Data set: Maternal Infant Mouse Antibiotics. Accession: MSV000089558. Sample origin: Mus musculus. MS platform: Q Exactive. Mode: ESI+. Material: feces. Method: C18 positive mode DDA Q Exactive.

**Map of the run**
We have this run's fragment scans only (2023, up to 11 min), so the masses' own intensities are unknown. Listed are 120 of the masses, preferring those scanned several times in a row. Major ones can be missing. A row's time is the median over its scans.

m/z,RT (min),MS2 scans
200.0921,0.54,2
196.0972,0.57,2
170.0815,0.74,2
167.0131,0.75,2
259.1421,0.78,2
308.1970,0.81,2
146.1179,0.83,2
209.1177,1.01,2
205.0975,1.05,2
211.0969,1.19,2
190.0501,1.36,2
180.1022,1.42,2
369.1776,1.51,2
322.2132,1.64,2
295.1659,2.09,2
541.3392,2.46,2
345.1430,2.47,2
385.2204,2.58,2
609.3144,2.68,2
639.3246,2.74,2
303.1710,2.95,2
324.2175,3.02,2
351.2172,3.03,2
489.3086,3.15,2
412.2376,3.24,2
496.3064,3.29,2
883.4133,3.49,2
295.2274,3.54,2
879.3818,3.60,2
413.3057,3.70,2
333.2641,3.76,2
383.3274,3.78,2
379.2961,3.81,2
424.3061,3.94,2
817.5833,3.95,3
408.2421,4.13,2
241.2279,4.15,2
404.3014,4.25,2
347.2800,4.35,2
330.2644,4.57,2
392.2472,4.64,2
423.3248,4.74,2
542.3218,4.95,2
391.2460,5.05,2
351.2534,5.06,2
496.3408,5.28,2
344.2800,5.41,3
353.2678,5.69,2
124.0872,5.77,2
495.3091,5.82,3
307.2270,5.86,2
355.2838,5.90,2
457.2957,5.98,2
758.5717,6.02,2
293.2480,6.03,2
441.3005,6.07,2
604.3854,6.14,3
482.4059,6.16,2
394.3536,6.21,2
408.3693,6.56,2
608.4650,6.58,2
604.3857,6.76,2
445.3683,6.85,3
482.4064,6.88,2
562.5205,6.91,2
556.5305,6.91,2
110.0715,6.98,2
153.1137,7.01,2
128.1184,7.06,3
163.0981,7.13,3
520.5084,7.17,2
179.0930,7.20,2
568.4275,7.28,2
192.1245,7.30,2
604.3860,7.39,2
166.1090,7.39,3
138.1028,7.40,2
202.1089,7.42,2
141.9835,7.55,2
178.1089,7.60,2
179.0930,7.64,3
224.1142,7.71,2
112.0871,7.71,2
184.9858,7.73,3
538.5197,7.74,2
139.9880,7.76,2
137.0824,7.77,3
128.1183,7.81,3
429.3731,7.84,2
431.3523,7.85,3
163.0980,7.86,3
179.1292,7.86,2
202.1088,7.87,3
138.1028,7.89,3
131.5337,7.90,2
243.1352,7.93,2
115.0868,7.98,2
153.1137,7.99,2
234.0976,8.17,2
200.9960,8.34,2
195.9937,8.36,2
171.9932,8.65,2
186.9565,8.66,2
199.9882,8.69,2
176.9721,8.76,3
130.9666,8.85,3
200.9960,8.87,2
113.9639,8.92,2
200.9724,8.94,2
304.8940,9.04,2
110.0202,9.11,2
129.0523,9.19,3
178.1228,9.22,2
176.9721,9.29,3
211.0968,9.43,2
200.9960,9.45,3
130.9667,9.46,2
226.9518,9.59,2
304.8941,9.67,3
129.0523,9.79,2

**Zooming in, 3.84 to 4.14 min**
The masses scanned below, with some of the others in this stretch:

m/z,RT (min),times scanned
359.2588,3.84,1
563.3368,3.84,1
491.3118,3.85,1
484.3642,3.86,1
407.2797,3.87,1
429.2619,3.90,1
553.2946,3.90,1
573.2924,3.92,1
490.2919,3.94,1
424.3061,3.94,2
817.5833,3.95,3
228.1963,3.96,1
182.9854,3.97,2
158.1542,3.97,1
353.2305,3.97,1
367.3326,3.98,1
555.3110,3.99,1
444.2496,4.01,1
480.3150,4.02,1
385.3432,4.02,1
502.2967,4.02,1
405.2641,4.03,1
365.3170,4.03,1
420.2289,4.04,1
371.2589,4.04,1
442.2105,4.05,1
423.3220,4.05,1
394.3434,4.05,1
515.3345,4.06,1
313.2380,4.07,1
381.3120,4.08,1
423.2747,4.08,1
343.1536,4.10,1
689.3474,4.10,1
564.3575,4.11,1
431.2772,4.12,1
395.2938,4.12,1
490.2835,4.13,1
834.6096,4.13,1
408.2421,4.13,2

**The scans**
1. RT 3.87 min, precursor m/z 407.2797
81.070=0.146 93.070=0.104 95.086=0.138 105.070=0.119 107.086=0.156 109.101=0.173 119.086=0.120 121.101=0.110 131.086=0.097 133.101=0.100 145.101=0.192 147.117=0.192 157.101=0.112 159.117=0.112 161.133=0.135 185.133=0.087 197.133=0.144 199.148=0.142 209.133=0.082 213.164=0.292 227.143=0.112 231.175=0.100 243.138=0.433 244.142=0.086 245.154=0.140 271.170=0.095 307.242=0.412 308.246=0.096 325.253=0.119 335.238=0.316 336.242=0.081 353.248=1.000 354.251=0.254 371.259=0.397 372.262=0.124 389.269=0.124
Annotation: [M+H]+, C24H38O5, C1(C(C)CCC(=O)O)CCC2C3C(O)CC4CC(O)CCC4(C)C3CC(=O)C12C, 3-alpha-7-beta-12-keto [level 2]. Class: Steroids and steroid derivatives.
Peak assignments: m/z 81.070 C6H9+ | m/z 93.070 C7H9+ | m/z 95.086 C7H11+ | m/z 105.070 C8H9+ | m/z 107.086 C8H11+ | m/z 109.101 C8H13+ | m/z 119.086 C9H11+ | m/z 121.101 C9H13+ | m/z 131.086 C10H11+ | m/z 133.101 C10H13+ | m/z 145.101 C11H13+ | m/z 147.117 C11H15+ | m/z 157.101 C12H13+ | m/z 159.117 C12H15+ | m/z 161.133 C12H17+ | m/z 185.133 C14H17+ | m/z 197.133 C15H17+ | m/z 199.148 C15H19+ | m/z 209.133 C16H17+ | m/z 213.164 C16H21+ | m/z 231.175 C16H23O+ | m/z 245.154 C16H21O2+ | m/z 307.242 C23H31+ | m/z 325.253 C23H33O+ | m/z 335.238 C24H31O+ | m/z 353.248 C24H33O2+ (3 H2O lost) | m/z 371.259 C24H35O3+ (2 H2O lost) | m/z 389.269 C24H37O4+ (H2O lost)

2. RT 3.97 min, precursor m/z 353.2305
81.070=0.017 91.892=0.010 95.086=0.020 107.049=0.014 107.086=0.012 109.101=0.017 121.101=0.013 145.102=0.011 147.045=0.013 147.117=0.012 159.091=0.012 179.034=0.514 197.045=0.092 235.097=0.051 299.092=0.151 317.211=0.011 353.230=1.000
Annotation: Best ion formula, uncertain: C18H34NaO5+.

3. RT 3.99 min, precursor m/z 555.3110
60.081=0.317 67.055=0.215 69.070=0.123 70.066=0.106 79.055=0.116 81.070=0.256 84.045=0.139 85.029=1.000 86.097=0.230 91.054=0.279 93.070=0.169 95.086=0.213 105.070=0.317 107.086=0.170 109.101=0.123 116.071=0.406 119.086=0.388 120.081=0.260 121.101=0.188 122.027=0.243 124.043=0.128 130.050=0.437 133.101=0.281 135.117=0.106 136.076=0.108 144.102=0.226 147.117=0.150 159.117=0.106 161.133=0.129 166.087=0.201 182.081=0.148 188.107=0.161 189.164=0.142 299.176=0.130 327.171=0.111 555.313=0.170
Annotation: Ranked ion formulas (unconfirmed): C28H47N2O7S+ 0.68. Under C28H47N2O7S+: fragment formulas: 299.176 C18H23N2O2+, 189.164 C14H21+, 188.107 C12H14NO+, 182.081 C9H12NO3+, 166.087 C9H12NO2+, 161.133 C12H17+, 159.117 C12H15+, 147.117 C11H15+, 144.102 C7H14NO2+, 136.076 C8H10NO+, 135.117 C10H15+, 133.101 C10H13+, 130.050 C5H8NO3+, 124.043 C3H10NO2S+, 122.027 C3H8NO2S+, 121.101 C9H13+, 120.081 C8H10N+, 119.086 C9H11+, 116.071 C5H10NO2+, 109.101 C8H13+, 107.086 C8H11+, 105.070 C8H9+, 95.086 C7H11+, 93.070 C7H9+, 91.054 C7H7+, 86.097 C5H12N+, 85.029 C4H5O2+, 84.045 C4H6NO+, 81.070 C6H9+, 79.055 C6H7+, 70.066 C4H8N+, 69.070 C5H9+, 67.055 C5H7+, 60.081 C3H10N+.

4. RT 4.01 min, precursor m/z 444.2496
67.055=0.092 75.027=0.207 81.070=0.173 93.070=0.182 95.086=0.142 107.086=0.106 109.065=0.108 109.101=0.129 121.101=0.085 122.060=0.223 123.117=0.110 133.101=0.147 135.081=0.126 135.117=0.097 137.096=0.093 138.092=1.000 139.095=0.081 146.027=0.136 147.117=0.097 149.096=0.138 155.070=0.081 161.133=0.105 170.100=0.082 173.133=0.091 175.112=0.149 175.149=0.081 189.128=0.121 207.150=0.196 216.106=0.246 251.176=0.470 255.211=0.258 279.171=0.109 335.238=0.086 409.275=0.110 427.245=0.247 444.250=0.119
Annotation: Small ions: 173.133 C13H17+, 161.133 C12H17+, 155.070 C8H11O3+, 149.096 C10H13O+, 147.117 C11H15+, 138.092 C8H12NO+, 137.096 C9H13O+, 135.117 C10H15+, 135.081 C9H11O+, 133.101 C10H13+, 123.117 C9H15+, 122.060 C7H8NO+, 121.101 C9H13+, 109.101 C8H13+, 109.065 C7H9O+, 107.086 C8H11+, 95.086 C7H11+, 93.070 C7H9+, 81.070 C6H9+, 67.055 C5H7+.

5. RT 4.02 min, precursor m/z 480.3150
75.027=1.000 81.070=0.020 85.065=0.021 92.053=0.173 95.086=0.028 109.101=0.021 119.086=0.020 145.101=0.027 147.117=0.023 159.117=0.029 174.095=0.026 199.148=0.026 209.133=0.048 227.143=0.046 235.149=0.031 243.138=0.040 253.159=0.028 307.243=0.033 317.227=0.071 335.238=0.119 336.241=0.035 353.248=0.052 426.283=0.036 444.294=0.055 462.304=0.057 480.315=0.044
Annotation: Tentatively CSCCNC(=O)CCC(C)C1CCC2C3C(=O)CC4CC(O)CCC4(C)C3CC(O)C12C or a related isomer (C27H45NO4S, [M+H]+). Estimated probability 0.52. Class: Steroids and steroid derivatives.
Peak assignments: m/z 75.027 C3H7S+ | m/z 92.053 C3H10NS+ | m/z 209.133 C16H17+ | m/z 227.143 C16H19O+ | m/z 317.227 C24H29+ | m/z 335.238 C24H31O+ | m/z 353.248 C24H33O2+ | m/z 444.294 C27H42NO2S+ (2 H2O lost) | m/z 462.304 C27H44NO3S+ (H2O lost) | m/z 480.315 C27H46NO4S+ precursor
Possible structures for C27H45NO4S [M+H]+ (probability): CSCCNC(=O)CCC(C)C1CCC2C3C(=O)CC4CC(O)CCC4(C)C3CC(O)C12C (0.32) | none of these (0.68)

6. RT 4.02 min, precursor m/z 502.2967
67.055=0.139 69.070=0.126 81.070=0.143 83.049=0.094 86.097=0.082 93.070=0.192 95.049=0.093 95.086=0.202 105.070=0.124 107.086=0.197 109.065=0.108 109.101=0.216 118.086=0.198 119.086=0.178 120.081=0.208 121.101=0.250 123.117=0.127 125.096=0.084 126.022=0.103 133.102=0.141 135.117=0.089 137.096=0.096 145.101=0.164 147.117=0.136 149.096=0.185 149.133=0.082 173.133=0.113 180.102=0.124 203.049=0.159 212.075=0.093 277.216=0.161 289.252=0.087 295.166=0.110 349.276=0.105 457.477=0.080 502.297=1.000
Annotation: Appears at about the same time as scan 5, and together they fit one molecule, C27H45NO4S, as [M+H]+ there and [M+Na]+ here. That would make the ion C27H45NNaO4S+.
Peak assignments: m/z 67.055 C5H7+ | m/z 69.070 C5H9+ | m/z 81.070 C6H9+ | m/z 83.049 C5H7O+ | m/z 86.097 C5H12N+ | m/z 93.070 C7H9+ | m/z 95.049 C6H7O+ | m/z 95.086 C7H11+ | m/z 105.070 C8H9+ | m/z 107.086 C8H11+ | m/z 109.065 C7H9O+ | m/z 109.101 C8H13+ | m/z 118.086 C5H12NO2+ | m/z 119.086 C9H11+ | m/z 120.081 C8H10N+ | m/z 121.101 C9H13+ | m/z 123.117 C9H15+ | m/z 125.096 C8H13O+ | m/z 126.022 C2H8NO3S+ | m/z 133.102 C10H13+ | m/z 135.117 C10H15+ | m/z 137.096 C9H13O+ | m/z 145.101 C11H13+ | m/z 147.117 C11H15+ | m/z 149.096 C10H13O+ | m/z 149.133 C11H17+ | m/z 173.133 C13H17+ | m/z 180.102 C10H14NO2+ | m/z 277.216 C18H29O2+ | m/z 295.166 C18H24NaO2+ | m/z 349.276 C22H37O3+ | m/z 502.297 C27H45NNaO4S+ precursor

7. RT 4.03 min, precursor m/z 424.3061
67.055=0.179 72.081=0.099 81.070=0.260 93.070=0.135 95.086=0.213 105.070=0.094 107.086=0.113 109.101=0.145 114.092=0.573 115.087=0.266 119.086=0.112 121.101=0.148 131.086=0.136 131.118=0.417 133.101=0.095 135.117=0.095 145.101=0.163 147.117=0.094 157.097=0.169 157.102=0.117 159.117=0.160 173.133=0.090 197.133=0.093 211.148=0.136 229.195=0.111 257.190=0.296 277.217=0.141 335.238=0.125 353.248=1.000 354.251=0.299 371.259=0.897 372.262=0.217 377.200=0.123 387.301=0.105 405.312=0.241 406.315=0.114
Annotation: Comes out with scan 1, and together they fit one molecule, C24H38O5, as [M+H]+ there and [M+NH4]+ here. The ion is then C24H42NO5+.
Peak assignments: m/z 67.055 C5H7+ | m/z 81.070 C6H9+ | m/z 93.070 C7H9+ | m/z 95.086 C7H11+ | m/z 105.070 C8H9+ | m/z 107.086 C8H11+ | m/z 109.101 C8H13+ | m/z 119.086 C9H11+ | m/z 121.101 C9H13+ | m/z 131.086 C10H11+ | m/z 133.101 C10H13+ | m/z 135.117 C10H15+ | m/z 145.101 C11H13+ | m/z 147.117 C11H15+ | m/z 157.102 C12H13+ | m/z 159.117 C12H15+ | m/z 173.133 C13H17+ | m/z 197.133 C15H17+ | m/z 211.148 C16H19+ | m/z 229.195 C17H25+ | m/z 277.217 C18H29O2+ | m/z 335.238 C24H31O+ | m/z 353.248 C24H33O2+ | m/z 371.259 C24H35O3+ (2 H2O + NH3 lost)

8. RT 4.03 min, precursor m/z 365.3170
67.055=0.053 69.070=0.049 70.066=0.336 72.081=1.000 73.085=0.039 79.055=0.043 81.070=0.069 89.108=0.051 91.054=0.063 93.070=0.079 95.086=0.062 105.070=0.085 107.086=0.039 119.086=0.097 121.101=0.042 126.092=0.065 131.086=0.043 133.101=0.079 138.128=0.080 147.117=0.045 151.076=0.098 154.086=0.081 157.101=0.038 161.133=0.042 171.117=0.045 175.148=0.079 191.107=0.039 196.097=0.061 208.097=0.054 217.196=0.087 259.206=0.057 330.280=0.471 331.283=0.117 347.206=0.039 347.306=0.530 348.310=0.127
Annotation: Tentatively the lipid FA 18:3;O amide of putrescine (C22H40N2O2, [M+H]+). Estimated probability 0.81.
Peak assignments: m/z 67.055 C5H7+ | m/z 69.070 C5H9+ | m/z 70.066 C4H8N+ | m/z 72.081 C4H10N+ | m/z 79.055 C6H7+ | m/z 81.070 C6H9+ | m/z 89.108 C4H13N2+ | m/z 91.054 C7H7+ | m/z 93.070 C7H9+ | m/z 95.086 C7H11+ | m/z 105.070 C8H9+ | m/z 119.086 C9H11+ | m/z 121.101 C9H13+ | m/z 126.092 C7H12NO+ | m/z 131.086 C10H11+ | m/z 133.101 C10H13+ | m/z 138.128 C9H16N+ | m/z 147.117 C11H15+ | m/z 151.076 C9H11O2+ | m/z 154.086 C8H12NO2+ | m/z 161.133 C12H17+ | m/z 171.117 C13H15+ | m/z 175.148 C13H19+ | m/z 217.196 C16H25+ | m/z 330.280 C22H36NO+ (H2O + NH3 lost) | m/z 347.306 C22H39N2O+ (H2O lost)

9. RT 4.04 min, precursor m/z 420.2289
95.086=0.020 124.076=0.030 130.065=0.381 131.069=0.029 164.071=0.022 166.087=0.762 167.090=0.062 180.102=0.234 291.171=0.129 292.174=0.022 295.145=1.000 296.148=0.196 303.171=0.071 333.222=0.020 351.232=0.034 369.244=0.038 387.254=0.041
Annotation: Best ion formula, uncertain: C25H30N3O3+. Estimated probability 0.61.
Peak assignments: m/z 130.065 C9H8N+ | m/z 166.087 C9H12NO2+ | m/z 180.102 C10H14NO2+ | m/z 291.171 C16H23N2O3+ | m/z 295.145 C18H19N2O2+ | m/z 303.171 C17H23N2O3+

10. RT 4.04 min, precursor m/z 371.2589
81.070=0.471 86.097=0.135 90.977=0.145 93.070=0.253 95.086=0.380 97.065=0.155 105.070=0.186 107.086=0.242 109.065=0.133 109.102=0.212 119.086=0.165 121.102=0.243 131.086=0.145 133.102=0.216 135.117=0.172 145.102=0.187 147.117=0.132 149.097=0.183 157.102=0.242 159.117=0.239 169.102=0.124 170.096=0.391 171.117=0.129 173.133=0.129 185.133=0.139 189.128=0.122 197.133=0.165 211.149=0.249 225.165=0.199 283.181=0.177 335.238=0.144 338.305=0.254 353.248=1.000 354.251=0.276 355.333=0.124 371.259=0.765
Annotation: Neutral losses: H2O to 353.248, 2 H2O to 335.238. Small ions: 173.133 C13H17+, 171.117 C13H15+, 170.096 C12H12N+, 169.102 C13H13+, 159.117 C12H15+, 157.102 C12H13+, 149.097 C10H13O+, 147.117 C11H15+, 145.102 C11H13+, 135.117 C10H15+, 133.102 C10H13+, 131.086 C10H11+, 121.102 C9H13+, 119.086 C9H11+, 109.102 C8H13+, 109.065 C7H9O+, 107.086 C8H11+, 105.070 C8H9+, 97.065 C6H9O+, 95.086 C7H11+, 93.070 C7H9+, 86.097 C5H12N+, 81.070 C6H9+.

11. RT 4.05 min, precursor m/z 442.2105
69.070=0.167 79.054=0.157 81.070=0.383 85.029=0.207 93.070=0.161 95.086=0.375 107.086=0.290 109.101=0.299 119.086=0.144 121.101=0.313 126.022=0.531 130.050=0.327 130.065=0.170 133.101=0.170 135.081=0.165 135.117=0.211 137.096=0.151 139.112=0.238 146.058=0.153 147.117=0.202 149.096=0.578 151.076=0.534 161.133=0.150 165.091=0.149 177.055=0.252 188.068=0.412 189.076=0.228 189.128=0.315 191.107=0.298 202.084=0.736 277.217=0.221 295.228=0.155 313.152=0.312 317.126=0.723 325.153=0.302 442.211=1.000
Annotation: Best ion formula, uncertain: C25H29N3NaO3+. This ion alone may not settle the call. Estimated probability 0.81.
Peak assignments: m/z 69.070 C5H9+ | m/z 79.054 C6H7+ | m/z 81.070 C6H9+ | m/z 85.029 C4H5O2+ | m/z 93.070 C7H9+ | m/z 95.086 C7H11+ | m/z 107.086 C8H11+ | m/z 109.101 C8H13+ | m/z 119.086 C9H11+ | m/z 121.101 C9H13+ | m/z 130.050 C5H8NO3+ | m/z 130.065 C9H8N+ | m/z 133.101 C10H13+ | m/z 135.081 C9H11O+ | m/z 135.117 C10H15+ | m/z 137.096 C9H13O+ | m/z 139.112 C9H15O+ | m/z 146.058 C7H9NNaO+ | m/z 147.117 C11H15+ | m/z 149.096 C10H13O+ | m/z 151.076 C9H11O2+ | m/z 161.133 C12H17+ | m/z 165.091 C10H13O2+ | m/z 177.055 C10H9O3+ | m/z 188.068 C9H11NNaO2+ | m/z 189.076 C9H12NNaO2+• | m/z 189.128 C13H17O+ | m/z 191.107 C12H15O2+ | m/z 202.084 C10H13NNaO2+ | m/z 313.152 C16H22N2NaO3+ | m/z 317.126 C18H18N2NaO2+ | m/z 325.153 C17H22N2NaO3+ | m/z 442.211 C25H29N3NaO3+ precursor

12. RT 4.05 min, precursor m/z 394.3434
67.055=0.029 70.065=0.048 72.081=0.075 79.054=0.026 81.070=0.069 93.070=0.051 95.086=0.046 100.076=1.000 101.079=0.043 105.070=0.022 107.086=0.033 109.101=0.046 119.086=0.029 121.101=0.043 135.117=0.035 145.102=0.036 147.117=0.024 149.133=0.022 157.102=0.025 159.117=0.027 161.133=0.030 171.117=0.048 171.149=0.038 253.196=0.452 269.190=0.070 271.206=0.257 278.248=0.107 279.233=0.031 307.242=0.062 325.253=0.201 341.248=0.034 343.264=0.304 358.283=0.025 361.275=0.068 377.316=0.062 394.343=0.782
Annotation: Best ion formula, uncertain: C23H44N3O2+.

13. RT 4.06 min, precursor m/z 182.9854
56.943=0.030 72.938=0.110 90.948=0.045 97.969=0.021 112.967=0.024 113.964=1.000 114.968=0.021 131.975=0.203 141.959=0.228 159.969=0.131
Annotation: Likely inorganic or metal-containing ion. Estimated probability 0.80.

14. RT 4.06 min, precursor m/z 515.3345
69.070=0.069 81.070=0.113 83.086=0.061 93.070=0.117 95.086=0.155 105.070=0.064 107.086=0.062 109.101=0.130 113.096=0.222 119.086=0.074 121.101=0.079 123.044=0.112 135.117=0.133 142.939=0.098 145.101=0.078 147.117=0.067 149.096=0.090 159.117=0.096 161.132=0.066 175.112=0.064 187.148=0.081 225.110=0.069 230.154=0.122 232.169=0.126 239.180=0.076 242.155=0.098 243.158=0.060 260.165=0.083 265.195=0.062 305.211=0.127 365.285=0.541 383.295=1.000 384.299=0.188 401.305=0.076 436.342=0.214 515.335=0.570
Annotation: Best ion formula, uncertain: C29H48NaO6+. A better scan would help confirm this. Estimated probability 0.77.
Peak assignments: m/z 69.070 C5H9+ | m/z 81.070 C6H9+ | m/z 83.086 C6H11+ | m/z 93.070 C7H9+ | m/z 95.086 C7H11+ | m/z 105.070 C8H9+ | m/z 107.086 C8H11+ | m/z 109.101 C8H13+ | m/z 113.096 C7H13O+ | m/z 119.086 C9H11+ | m/z 121.101 C9H13+ | m/z 123.044 C7H7O2+ | m/z 135.117 C10H15+ | m/z 145.101 C11H13+ | m/z 147.117 C11H15+ | m/z 149.096 C10H13O+ | m/z 159.117 C12H15+ | m/z 161.132 C12H17+ | m/z 175.112 C12H15O+ | m/z 187.148 C14H19+ | m/z 225.110 C10H18NaO4+ | m/z 239.180 C18H23+ | m/z 265.195 C20H25+ | m/z 305.211 C19H29O3+ | m/z 365.285 C26H37O+ | m/z 383.295 C26H39O2+ | m/z 401.305 C26H41O3+ | m/z 515.335 C29H48NaO6+ precursor

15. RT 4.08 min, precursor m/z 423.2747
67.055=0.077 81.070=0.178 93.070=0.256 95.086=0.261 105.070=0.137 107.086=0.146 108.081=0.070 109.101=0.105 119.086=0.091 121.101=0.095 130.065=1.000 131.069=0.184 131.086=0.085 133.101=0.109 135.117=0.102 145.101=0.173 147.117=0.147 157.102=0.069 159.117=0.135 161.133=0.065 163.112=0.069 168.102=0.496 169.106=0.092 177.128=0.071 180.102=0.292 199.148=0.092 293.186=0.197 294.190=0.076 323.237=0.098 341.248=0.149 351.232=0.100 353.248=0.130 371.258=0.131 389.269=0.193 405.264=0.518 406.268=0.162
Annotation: Ion formula C24H39O6+; adduct and structure open. A better scan would help confirm this.

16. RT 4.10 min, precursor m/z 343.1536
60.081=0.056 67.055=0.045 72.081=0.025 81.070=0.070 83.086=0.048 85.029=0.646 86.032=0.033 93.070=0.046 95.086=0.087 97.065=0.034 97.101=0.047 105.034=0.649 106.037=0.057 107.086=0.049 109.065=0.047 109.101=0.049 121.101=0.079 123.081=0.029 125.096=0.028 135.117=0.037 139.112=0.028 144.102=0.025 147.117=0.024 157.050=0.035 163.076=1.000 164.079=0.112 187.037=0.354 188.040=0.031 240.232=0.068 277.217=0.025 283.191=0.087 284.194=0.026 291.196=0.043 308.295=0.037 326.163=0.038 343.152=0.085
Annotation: [M+H]+ of C20H22O5; probably Di(propylene glycol) dibenzoate, CC(COCC(C)OC(=O)c1ccccc1)OC(=O)c1ccccc1 or a near isomer. Estimated probability 0.72.
Peak assignments: m/z 67.055 C5H7+ | m/z 81.070 C6H9+ | m/z 83.086 C6H11+ | m/z 85.029 C4H5O2+ | m/z 93.070 C7H9+ | m/z 95.086 C7H11+ | m/z 97.101 C7H13+ | m/z 105.034 C7H5O+ | m/z 107.086 C8H11+ | m/z 109.065 C7H9O+ | m/z 109.101 C8H13+ | m/z 121.101 C9H13+ | m/z 163.076 C10H11O2+ | m/z 343.152 C20H23O5+ precursor
Possible structures for C20H22O5 [M+H]+ (probability): Di(propylene glycol) dibenzoate, CC(COCC(C)OC(=O)c1ccccc1)OC(=O)c1ccccc1 (0.23) | 2-(2-benzoyloxypropoxy)propyl benzoate, CC(COC(=O)c1ccccc1)OCC(C)OC(=O)c1ccccc1 (0.10) | 3-(3-benzoyloxypropoxy)propyl benzoate, O=C(OCCCOCCCOC(=O)c1ccccc1)c1ccccc1 (0.03) | none of these (0.64)

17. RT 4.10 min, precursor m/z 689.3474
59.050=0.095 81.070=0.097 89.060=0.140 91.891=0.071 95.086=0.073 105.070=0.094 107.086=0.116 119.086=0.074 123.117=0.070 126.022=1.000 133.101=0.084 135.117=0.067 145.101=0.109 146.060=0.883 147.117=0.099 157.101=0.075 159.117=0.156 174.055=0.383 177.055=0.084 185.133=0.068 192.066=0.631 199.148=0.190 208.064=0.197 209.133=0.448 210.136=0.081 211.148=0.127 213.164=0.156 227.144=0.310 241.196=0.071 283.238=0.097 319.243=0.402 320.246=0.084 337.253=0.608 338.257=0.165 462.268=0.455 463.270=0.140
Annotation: Best ion formula, uncertain: C36H53N2O9S+. Estimated probability 0.59.
Peak assignments: m/z 59.050 C3H7O+ | m/z 81.070 C6H9+ | m/z 95.086 C7H11+ | m/z 105.070 C8H9+ | m/z 107.086 C8H11+ | m/z 119.086 C9H11+ | m/z 123.117 C9H15+ | m/z 126.022 C2H8NO3S+ | m/z 133.101 C10H13+ | m/z 135.117 C10H15+ | m/z 145.101 C11H13+ | m/z 146.060 C9H8NO+ | m/z 147.117 C11H15+ | m/z 157.101 C12H13+ | m/z 159.117 C12H15+ | m/z 174.055 C10H8NO2+ | m/z 177.055 C10H9O3+ | m/z 185.133 C14H17+ | m/z 192.066 C10H10NO3+ | m/z 199.148 C15H19+ | m/z 208.064 C7H14NO4S+ | m/z 211.148 C16H19+ | m/z 213.164 C16H21+ | m/z 227.144 C16H19O+ | m/z 241.196 C18H25+ | m/z 283.238 C16H31N2O2+ | m/z 462.268 C26H40NO4S+

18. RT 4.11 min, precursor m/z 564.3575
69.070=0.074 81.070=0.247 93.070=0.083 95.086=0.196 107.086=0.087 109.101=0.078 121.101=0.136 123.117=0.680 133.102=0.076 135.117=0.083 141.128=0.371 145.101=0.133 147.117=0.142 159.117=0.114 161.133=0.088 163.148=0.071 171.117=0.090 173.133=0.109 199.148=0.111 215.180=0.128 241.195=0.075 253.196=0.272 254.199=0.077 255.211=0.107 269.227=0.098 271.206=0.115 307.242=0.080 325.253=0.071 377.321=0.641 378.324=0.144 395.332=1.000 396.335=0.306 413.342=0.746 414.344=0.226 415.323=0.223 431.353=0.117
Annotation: C28H54NO8S+; most likely C28H50O8S as [M+NH4]+. No structure assigned.

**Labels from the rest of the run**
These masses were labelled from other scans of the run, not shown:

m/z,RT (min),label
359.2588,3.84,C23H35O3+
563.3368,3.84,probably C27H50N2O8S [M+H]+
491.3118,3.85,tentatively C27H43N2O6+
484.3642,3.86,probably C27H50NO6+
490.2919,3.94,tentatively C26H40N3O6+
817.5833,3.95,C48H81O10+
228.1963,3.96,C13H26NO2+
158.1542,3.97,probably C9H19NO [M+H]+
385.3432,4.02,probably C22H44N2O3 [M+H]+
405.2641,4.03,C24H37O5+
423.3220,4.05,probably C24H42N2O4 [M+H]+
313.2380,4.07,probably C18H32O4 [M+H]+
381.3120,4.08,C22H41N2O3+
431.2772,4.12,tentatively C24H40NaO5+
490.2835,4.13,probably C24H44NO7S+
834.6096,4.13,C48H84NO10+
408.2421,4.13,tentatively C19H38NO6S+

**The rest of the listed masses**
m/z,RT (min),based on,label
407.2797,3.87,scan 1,"putatively 3-alpha-7-beta-12-keto, C24H38O5 [M+H]+"
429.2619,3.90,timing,probably [M+Na]+ of the molecule that gives 407.2797 (putatively 3-alpha-7-beta-12-keto)
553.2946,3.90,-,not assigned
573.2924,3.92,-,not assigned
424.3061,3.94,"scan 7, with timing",probably [M+NH4]+ of the molecule that gives 407.2797 (putatively 3-alpha-7-beta-12-keto)
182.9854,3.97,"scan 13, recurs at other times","probably an inorganic or metal-containing ion (perhaps background, or a peak's tail)"
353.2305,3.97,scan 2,tentatively C18H34NaO5+
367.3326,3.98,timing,probably [M+H-H2O]+ of the molecule that gives 385.3432 (C22H44N2O3)
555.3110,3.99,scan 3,not assigned
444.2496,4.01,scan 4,not assigned
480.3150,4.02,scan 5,"tentatively CSCCNC(=O)CCC(C)C1CCC2C3C(=O)CC4CC(O)CCC4(C)C3CC(O)C12C or an isomer, C27H45NO4S [M+H]+"
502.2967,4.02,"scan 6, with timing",probably [M+Na]+ of the molecule that gives 480.3150 (C27H45NO4S)
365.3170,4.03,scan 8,"tentatively FA 18:3;O amide of putrescine, C22H40N2O2 [M+H]+"
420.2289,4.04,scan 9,tentatively C25H30N3O3+
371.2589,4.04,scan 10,not assigned
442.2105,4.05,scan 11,tentatively C25H29N3NaO3+
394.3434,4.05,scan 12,tentatively C23H44N3O2+
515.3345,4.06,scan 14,tentatively C29H48NaO6+
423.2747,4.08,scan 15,probably C24H39O6+
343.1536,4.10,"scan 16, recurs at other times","likely Di(propylene glycol) dibenzoate or an isomer, C20H22O5 [M+H]+, usually a lab contaminant (perhaps background, or a peak's tail)"
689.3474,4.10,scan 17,tentatively C36H53N2O9S+
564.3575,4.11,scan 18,probably C28H50O8S [M+NH4]+
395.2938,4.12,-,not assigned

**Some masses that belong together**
- At 3.87 min, 3 masses probably come from one molecule, putatively 3-alpha-7-beta-12-keto (C24H38O5): 407.2797 [M+H]+, 429.2619 [M+Na]+ and 424.3061 [M+NH4]+.
- At 4.02 min, 2 masses probably come from one molecule, tentatively CSCCNC(=O)CCC(C)C1CCC2C3C(=O)CC4CC(O)CCC4(C)C3CC(O)C12C or an isomer (C27H45NO4S): 480.3150 [M+H]+ and 502.2967 [M+Na]+.
- At 4.02 min, 2 masses probably come from one molecule, C22H44N2O3: 385.3432 [M+H]+ and 367.3326 [M+H-H2O]+.